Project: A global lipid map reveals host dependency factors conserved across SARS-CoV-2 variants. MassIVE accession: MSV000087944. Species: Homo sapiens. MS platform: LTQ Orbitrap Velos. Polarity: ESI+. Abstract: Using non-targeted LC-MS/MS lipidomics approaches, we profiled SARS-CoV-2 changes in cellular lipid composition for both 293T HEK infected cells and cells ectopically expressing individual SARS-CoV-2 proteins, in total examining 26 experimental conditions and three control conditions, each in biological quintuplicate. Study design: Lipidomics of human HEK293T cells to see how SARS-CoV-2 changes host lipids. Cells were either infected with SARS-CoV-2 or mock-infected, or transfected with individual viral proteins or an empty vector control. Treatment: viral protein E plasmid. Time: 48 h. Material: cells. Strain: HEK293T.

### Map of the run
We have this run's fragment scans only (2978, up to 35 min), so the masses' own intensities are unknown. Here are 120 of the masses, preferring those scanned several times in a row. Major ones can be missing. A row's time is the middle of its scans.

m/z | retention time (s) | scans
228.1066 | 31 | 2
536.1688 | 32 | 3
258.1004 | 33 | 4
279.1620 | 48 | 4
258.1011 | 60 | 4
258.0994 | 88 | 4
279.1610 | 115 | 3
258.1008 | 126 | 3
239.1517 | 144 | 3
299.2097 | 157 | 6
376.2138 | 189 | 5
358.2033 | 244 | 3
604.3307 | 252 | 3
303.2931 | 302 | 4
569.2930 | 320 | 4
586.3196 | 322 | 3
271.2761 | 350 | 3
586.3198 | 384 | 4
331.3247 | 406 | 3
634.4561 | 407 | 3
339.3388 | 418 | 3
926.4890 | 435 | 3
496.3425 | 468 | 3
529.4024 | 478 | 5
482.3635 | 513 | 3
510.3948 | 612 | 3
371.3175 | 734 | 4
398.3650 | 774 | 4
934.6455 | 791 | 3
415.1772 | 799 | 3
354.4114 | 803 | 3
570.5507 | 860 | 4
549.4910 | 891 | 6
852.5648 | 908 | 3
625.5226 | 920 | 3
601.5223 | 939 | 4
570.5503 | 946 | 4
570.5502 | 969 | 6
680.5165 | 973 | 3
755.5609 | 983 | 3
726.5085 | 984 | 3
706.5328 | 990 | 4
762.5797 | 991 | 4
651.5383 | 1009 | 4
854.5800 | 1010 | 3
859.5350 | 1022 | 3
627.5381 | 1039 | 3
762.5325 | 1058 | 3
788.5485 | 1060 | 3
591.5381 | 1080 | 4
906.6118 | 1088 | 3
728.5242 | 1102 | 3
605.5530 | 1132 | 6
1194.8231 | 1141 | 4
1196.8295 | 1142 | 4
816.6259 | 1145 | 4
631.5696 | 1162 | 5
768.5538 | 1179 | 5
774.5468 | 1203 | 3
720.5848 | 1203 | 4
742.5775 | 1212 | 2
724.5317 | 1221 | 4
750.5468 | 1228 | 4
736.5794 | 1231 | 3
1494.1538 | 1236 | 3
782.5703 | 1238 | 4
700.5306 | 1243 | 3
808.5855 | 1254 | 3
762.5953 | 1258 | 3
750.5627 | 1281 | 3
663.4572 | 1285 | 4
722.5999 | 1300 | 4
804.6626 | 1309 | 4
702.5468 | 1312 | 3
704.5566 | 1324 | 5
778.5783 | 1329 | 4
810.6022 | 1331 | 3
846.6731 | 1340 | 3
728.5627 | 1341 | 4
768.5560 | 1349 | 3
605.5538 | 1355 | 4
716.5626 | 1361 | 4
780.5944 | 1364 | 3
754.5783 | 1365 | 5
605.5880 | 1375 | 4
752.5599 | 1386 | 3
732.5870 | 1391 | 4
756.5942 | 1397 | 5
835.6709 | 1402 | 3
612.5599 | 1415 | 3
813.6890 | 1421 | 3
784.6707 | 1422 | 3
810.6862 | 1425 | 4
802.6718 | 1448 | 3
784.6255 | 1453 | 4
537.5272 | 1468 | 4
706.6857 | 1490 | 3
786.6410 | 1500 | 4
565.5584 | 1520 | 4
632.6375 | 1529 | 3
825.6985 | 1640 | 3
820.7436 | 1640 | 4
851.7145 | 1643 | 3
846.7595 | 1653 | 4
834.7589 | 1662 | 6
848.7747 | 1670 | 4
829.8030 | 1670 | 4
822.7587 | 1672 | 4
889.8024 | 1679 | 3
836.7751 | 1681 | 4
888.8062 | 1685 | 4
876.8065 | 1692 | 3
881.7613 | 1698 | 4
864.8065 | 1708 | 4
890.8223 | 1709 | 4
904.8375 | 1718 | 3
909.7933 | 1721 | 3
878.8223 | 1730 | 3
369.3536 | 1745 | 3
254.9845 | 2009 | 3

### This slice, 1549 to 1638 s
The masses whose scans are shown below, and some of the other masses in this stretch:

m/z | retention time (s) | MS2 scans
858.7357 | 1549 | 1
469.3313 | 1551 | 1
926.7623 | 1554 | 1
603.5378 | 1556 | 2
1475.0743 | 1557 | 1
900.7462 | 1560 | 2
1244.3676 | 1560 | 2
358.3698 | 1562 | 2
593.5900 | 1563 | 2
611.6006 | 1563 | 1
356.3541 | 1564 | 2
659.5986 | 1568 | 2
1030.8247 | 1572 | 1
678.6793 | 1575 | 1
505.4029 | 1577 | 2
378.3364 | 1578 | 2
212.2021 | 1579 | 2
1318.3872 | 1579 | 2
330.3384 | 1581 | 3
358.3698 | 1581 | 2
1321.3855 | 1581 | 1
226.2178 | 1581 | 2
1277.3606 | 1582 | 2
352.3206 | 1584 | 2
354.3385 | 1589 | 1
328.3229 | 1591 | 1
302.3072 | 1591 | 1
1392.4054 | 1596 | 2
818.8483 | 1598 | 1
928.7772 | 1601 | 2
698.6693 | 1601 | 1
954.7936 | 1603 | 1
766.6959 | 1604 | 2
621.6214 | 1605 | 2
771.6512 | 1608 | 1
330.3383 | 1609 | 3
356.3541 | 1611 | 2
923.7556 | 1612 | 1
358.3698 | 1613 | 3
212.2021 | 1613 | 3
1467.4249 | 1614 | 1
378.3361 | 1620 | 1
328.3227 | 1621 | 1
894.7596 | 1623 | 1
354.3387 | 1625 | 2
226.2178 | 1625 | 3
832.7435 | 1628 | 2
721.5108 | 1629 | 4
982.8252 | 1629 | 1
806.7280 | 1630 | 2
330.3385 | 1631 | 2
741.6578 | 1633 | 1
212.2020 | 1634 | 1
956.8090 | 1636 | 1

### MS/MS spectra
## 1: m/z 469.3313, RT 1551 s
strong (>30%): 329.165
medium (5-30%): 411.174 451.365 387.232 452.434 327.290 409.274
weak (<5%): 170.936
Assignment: Tentative composition C26H41N6O2+. A better scan would help confirm this. Some main peaks are unassigned, so the spectrum may be mixed.

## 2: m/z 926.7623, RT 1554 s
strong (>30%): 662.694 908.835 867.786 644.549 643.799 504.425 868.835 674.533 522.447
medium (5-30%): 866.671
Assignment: Tentative composition C54H105NO8P+. Another ion of the same compound would help confirm this.

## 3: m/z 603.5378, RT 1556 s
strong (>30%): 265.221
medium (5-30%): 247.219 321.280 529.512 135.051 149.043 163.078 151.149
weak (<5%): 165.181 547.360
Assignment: Tentative composition C39H71O4+. A better scan would help confirm this. Some main peaks are unassigned, so the spectrum may be mixed.

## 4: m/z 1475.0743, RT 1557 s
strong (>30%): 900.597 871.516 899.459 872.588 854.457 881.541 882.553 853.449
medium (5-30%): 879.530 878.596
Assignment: Tentative composition C81H154NO17P2+. A better scan would help confirm this. Some main peaks are unassigned, so the spectrum may be mixed.

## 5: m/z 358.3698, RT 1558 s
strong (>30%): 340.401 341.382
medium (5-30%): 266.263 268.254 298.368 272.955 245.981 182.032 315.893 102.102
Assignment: Tentative composition C22H48NO2+.

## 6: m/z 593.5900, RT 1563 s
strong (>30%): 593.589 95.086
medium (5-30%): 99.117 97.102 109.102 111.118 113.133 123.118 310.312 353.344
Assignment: Tentative composition C39H77O3+. Another ion of the same compound would help confirm this.
Annotated peaks:
  95.086 = C7H11+
  97.102 = C7H13+
  99.117 = C7H15+
  109.102 = C8H13+
  111.118 = C8H15+
  113.133 = C8H17+
  123.118 = C9H15+
  353.344 = C23H45O2+
  593.589 = precursor

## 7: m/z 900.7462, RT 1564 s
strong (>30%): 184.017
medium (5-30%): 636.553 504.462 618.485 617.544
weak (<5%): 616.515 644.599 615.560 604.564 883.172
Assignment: Tentative composition C52H103NO8P+. A better scan would help confirm this.
Annotated peaks:
  184.017 = C7H7NO3P+
  636.553 = C39H75NO3P+

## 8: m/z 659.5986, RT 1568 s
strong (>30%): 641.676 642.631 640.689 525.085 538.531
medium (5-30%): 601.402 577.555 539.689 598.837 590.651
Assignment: Likely inorganic or metal-containing ion.

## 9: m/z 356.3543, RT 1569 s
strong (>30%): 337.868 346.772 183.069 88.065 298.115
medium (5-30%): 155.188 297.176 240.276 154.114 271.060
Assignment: Tentative composition C22H46NO2+. Some main peaks are unassigned, so the spectrum may be mixed.

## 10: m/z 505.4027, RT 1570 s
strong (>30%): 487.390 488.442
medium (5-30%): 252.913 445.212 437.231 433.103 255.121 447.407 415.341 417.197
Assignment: Tentative composition C30H53N2O4+.

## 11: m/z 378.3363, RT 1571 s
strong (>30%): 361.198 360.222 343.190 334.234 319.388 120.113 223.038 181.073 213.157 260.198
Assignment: Tentative composition C22H45NNaO2+. Another ion of the same compound would help confirm this. Some main peaks are unassigned, so the spectrum may be mixed.

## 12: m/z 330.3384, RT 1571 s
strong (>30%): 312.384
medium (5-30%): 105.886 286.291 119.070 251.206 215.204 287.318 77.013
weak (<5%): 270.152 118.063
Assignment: Tentative composition C20H44NO2+. Some main peaks are unassigned, so the spectrum may be mixed.

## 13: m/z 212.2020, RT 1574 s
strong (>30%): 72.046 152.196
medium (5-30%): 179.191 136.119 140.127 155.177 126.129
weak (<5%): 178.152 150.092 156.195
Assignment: Ion C13H26NO+, likely [M+H]+ of C13H25NO; structure open.
Annotated peaks:
  72.046 = C3H6NO+
  126.129 = C8H16N+
Ranked candidates for C13H25NO [M+H]+:
  N-Ethyl-4-menthane-3-carboxamide, CCNC(=O)C1CC(C)CCC1C(C)C, p=0.13
  not listed, p=0.87

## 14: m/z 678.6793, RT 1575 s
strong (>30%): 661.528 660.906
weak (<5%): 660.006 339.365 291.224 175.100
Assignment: Tentative composition C44H88NO3+. A better scan would help confirm this. Some main peaks are unassigned, so the spectrum may be mixed.

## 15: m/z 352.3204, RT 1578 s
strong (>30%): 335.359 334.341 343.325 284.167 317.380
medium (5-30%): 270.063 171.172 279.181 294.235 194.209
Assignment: Tentative composition C20H43NNaO2+. Another ion of the same compound would help confirm this. Some main peaks are unassigned, so the spectrum may be mixed.

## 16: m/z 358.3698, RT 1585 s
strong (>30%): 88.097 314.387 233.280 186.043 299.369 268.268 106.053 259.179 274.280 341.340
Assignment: Tentative composition C22H48NO2+.

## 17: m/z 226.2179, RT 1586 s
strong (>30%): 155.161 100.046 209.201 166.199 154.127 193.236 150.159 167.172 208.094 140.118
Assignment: Tentative composition C14H28NO+. A better scan would help confirm this. Some main peaks are unassigned, so the spectrum may be mixed.

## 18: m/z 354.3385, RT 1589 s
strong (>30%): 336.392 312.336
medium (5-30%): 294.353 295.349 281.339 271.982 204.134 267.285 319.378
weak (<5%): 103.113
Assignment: Tentative composition C22H44NO2+. Some main peaks are unassigned, so the spectrum may be mixed.

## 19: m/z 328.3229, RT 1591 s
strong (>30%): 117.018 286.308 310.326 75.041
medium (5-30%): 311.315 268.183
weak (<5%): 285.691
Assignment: Composition C20H42NO2+; not identified further. A better scan would help confirm this. Some main peaks are unassigned, so the spectrum may be mixed.

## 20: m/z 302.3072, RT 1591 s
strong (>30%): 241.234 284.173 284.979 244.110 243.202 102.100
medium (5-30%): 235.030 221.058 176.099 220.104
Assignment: Composition C18H40NO2+; not identified further. Some main peaks are unassigned, so the spectrum may be mixed.

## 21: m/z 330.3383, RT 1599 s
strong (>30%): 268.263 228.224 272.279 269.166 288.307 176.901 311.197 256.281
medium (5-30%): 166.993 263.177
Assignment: Ion C20H44NO2+, likely [M+NH4]+ of C20H40O2; structure open. Some main peaks are unassigned, so the spectrum may be mixed.

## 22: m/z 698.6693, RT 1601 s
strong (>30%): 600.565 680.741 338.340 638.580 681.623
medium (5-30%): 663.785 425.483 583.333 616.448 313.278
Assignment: Ion C43H88NO5+, likely [M+NH4]+ of C43H84O5; structure open.

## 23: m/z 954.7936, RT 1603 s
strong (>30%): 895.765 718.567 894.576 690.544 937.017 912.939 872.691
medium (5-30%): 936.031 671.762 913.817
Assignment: Tentative composition C56H109NO8P+. Another ion of the same compound would help confirm this.

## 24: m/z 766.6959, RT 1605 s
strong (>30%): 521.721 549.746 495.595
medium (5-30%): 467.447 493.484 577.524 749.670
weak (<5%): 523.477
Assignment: Tentative composition C47H92NO6+. Some main peaks are unassigned, so the spectrum may be mixed.

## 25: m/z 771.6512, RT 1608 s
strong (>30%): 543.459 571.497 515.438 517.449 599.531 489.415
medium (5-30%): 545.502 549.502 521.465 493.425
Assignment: Tentative composition C47H88NaO6+. Another ion of the same compound would help confirm this.

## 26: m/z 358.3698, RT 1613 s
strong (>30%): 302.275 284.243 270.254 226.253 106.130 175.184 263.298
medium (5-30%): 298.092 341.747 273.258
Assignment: Composition C22H48NO2+; not identified further.

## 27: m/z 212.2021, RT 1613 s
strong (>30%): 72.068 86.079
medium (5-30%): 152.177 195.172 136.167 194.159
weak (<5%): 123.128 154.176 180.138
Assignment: Tentative composition C13H26NO+. Some main peaks are unassigned, so the spectrum may be mixed.

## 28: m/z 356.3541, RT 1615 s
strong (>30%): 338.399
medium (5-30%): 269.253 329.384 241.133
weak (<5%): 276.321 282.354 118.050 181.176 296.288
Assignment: Tentative composition C22H46NO2+. Some main peaks are unassigned, so the spectrum may be mixed.

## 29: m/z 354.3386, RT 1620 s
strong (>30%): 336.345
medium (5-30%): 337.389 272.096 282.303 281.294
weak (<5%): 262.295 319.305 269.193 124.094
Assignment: Tentative composition C22H44NO2+. A better scan would help confirm this. Some main peaks are unassigned, so the spectrum may be mixed.

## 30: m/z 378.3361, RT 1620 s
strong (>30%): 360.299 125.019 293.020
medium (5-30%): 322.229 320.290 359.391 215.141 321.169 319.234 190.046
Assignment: Tentative composition C22H45NNaO2+. Another ion of the same compound would help confirm this. Some main peaks are unassigned, so the spectrum may be mixed.

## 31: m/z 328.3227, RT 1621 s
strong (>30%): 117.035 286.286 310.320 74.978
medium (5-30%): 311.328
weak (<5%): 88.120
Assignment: Composition C20H42NO2+; not identified further. A better scan would help confirm this.

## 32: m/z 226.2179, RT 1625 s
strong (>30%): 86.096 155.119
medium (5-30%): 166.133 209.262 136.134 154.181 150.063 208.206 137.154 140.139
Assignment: Tentative composition C14H28NO+. A better scan would help confirm this. Some main peaks are unassigned, so the spectrum may be mixed.

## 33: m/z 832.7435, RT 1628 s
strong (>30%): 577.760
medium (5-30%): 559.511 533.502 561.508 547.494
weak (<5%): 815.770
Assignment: Tentative composition C52H98NO6+. Some main peaks are unassigned, so the spectrum may be mixed.

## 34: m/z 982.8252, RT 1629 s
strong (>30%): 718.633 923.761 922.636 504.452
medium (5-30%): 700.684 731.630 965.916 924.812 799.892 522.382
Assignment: Composition C58H113NO8P+; not identified further. Another ion of the same compound would help confirm this.

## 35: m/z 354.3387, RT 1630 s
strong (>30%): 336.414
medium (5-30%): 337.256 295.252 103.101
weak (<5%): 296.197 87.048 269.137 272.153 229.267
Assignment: Tentative composition C22H44NO2+. Some main peaks are unassigned, so the spectrum may be mixed.

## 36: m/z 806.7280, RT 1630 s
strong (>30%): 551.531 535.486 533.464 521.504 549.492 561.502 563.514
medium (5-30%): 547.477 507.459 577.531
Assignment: Composition C50H96NO6+; not identified further.

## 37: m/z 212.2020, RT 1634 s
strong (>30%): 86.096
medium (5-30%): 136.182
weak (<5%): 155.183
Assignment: Tentative composition C13H26NO+.

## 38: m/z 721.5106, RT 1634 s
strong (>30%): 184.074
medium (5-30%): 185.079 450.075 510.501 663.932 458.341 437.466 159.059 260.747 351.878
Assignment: No formula scored well. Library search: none.

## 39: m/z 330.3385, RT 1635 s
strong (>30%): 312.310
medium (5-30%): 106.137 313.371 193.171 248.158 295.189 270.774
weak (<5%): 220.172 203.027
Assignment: Tentative composition C20H44NO2+. Some main peaks are unassigned, so the spectrum may be mixed.

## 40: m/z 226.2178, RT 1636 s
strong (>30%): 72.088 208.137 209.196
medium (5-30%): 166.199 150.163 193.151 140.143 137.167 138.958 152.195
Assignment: Tentative composition C14H28NO+. A better scan would help confirm this. Some main peaks are unassigned, so the spectrum may be mixed.

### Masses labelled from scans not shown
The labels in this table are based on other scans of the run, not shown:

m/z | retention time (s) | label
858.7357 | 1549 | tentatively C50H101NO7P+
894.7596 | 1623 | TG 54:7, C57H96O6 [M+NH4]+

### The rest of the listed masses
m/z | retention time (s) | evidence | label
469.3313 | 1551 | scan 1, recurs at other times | tentatively C26H41N6O2+ (the spectrum may be mixed) (perhaps background, or a peak's tail)
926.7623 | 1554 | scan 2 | tentatively C54H105NO8P+
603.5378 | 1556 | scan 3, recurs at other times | tentatively C39H71O4+ (the spectrum may be mixed) (perhaps background, or a peak's tail)
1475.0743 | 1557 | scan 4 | tentatively C81H154NO17P2+ (the spectrum may be mixed)
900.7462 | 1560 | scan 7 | tentatively C52H103NO8P+
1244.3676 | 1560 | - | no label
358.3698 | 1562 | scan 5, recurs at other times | tentatively C22H48NO2+ (perhaps background, or a peak's tail)
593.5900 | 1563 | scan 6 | tentatively C39H77O3+
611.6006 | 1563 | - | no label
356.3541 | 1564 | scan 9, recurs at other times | tentatively C22H46NO2+ (the spectrum may be mixed) (perhaps background, or a peak's tail)
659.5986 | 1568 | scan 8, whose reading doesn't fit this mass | no label
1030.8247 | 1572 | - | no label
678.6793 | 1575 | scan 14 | tentatively C44H88NO3+ (the spectrum may be mixed)
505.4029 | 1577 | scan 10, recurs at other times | tentatively C30H53N2O4+ (perhaps background, or a peak's tail)
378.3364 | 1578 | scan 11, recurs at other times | tentatively C22H45NNaO2+ (the spectrum may be mixed) (perhaps background, or a peak's tail)
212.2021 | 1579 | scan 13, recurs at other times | probably C13H25NO [M+H]+ (perhaps background, or a peak's tail)
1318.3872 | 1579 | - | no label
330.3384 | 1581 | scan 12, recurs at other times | tentatively C20H44NO2+ (the spectrum may be mixed) (perhaps background, or a peak's tail)
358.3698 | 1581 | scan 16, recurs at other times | tentatively C22H48NO2+ (perhaps background, or a peak's tail)
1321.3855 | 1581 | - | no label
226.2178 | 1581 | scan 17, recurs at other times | tentatively C14H28NO+ (the spectrum may be mixed) (perhaps background, or a peak's tail)
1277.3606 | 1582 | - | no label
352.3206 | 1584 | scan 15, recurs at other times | tentatively C20H43NNaO2+ (the spectrum may be mixed) (perhaps background, or a peak's tail)
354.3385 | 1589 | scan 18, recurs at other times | tentatively C22H44NO2+ (the spectrum may be mixed) (perhaps background, or a peak's tail)
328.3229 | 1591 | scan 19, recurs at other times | probably C20H42NO2+ (the spectrum may be mixed) (perhaps background, or a peak's tail)
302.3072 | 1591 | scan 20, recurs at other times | probably C18H40NO2+ (the spectrum may be mixed) (perhaps background, or a peak's tail)
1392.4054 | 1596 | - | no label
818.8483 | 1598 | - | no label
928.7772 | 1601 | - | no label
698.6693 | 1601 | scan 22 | probably C43H84O5 [M+NH4]+
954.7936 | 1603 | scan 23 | tentatively C56H109NO8P+
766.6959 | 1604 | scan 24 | tentatively C47H92NO6+ (the spectrum may be mixed)
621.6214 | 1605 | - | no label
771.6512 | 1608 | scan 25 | tentatively C47H88NaO6+
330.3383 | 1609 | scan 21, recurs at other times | probably C20H40O2 [M+NH4]+ (the spectrum may be mixed) (perhaps background, or a peak's tail)
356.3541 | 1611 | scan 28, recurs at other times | tentatively C22H46NO2+ (the spectrum may be mixed) (perhaps background, or a peak's tail)
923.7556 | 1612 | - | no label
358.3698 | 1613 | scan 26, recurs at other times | probably C22H48NO2+ (perhaps background, or a peak's tail)
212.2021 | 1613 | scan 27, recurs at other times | tentatively C13H26NO+ (the spectrum may be mixed) (perhaps background, or a peak's tail)
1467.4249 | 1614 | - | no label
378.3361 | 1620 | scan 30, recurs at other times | tentatively C22H45NNaO2+ (the spectrum may be mixed) (perhaps background, or a peak's tail)
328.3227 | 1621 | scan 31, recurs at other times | probably C20H42NO2+ (perhaps background, or a peak's tail)
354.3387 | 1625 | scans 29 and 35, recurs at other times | tentatively C22H44NO2+ (the spectrum may be mixed) (perhaps background, or a peak's tail)
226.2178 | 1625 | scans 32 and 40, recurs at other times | tentatively C14H28NO+ (the spectrum may be mixed) (perhaps background, or a peak's tail)
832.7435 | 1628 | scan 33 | tentatively C52H98NO6+ (the spectrum may be mixed)
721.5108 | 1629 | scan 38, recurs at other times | no label (perhaps background, or a peak's tail)
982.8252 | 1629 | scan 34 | probably C58H113NO8P+
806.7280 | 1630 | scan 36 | probably C50H96NO6+
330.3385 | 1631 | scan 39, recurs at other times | tentatively C20H44NO2+ (the spectrum may be mixed) (perhaps background, or a peak's tail)
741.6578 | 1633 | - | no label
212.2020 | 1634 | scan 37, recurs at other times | tentatively C13H26NO+ (perhaps background, or a peak's tail)
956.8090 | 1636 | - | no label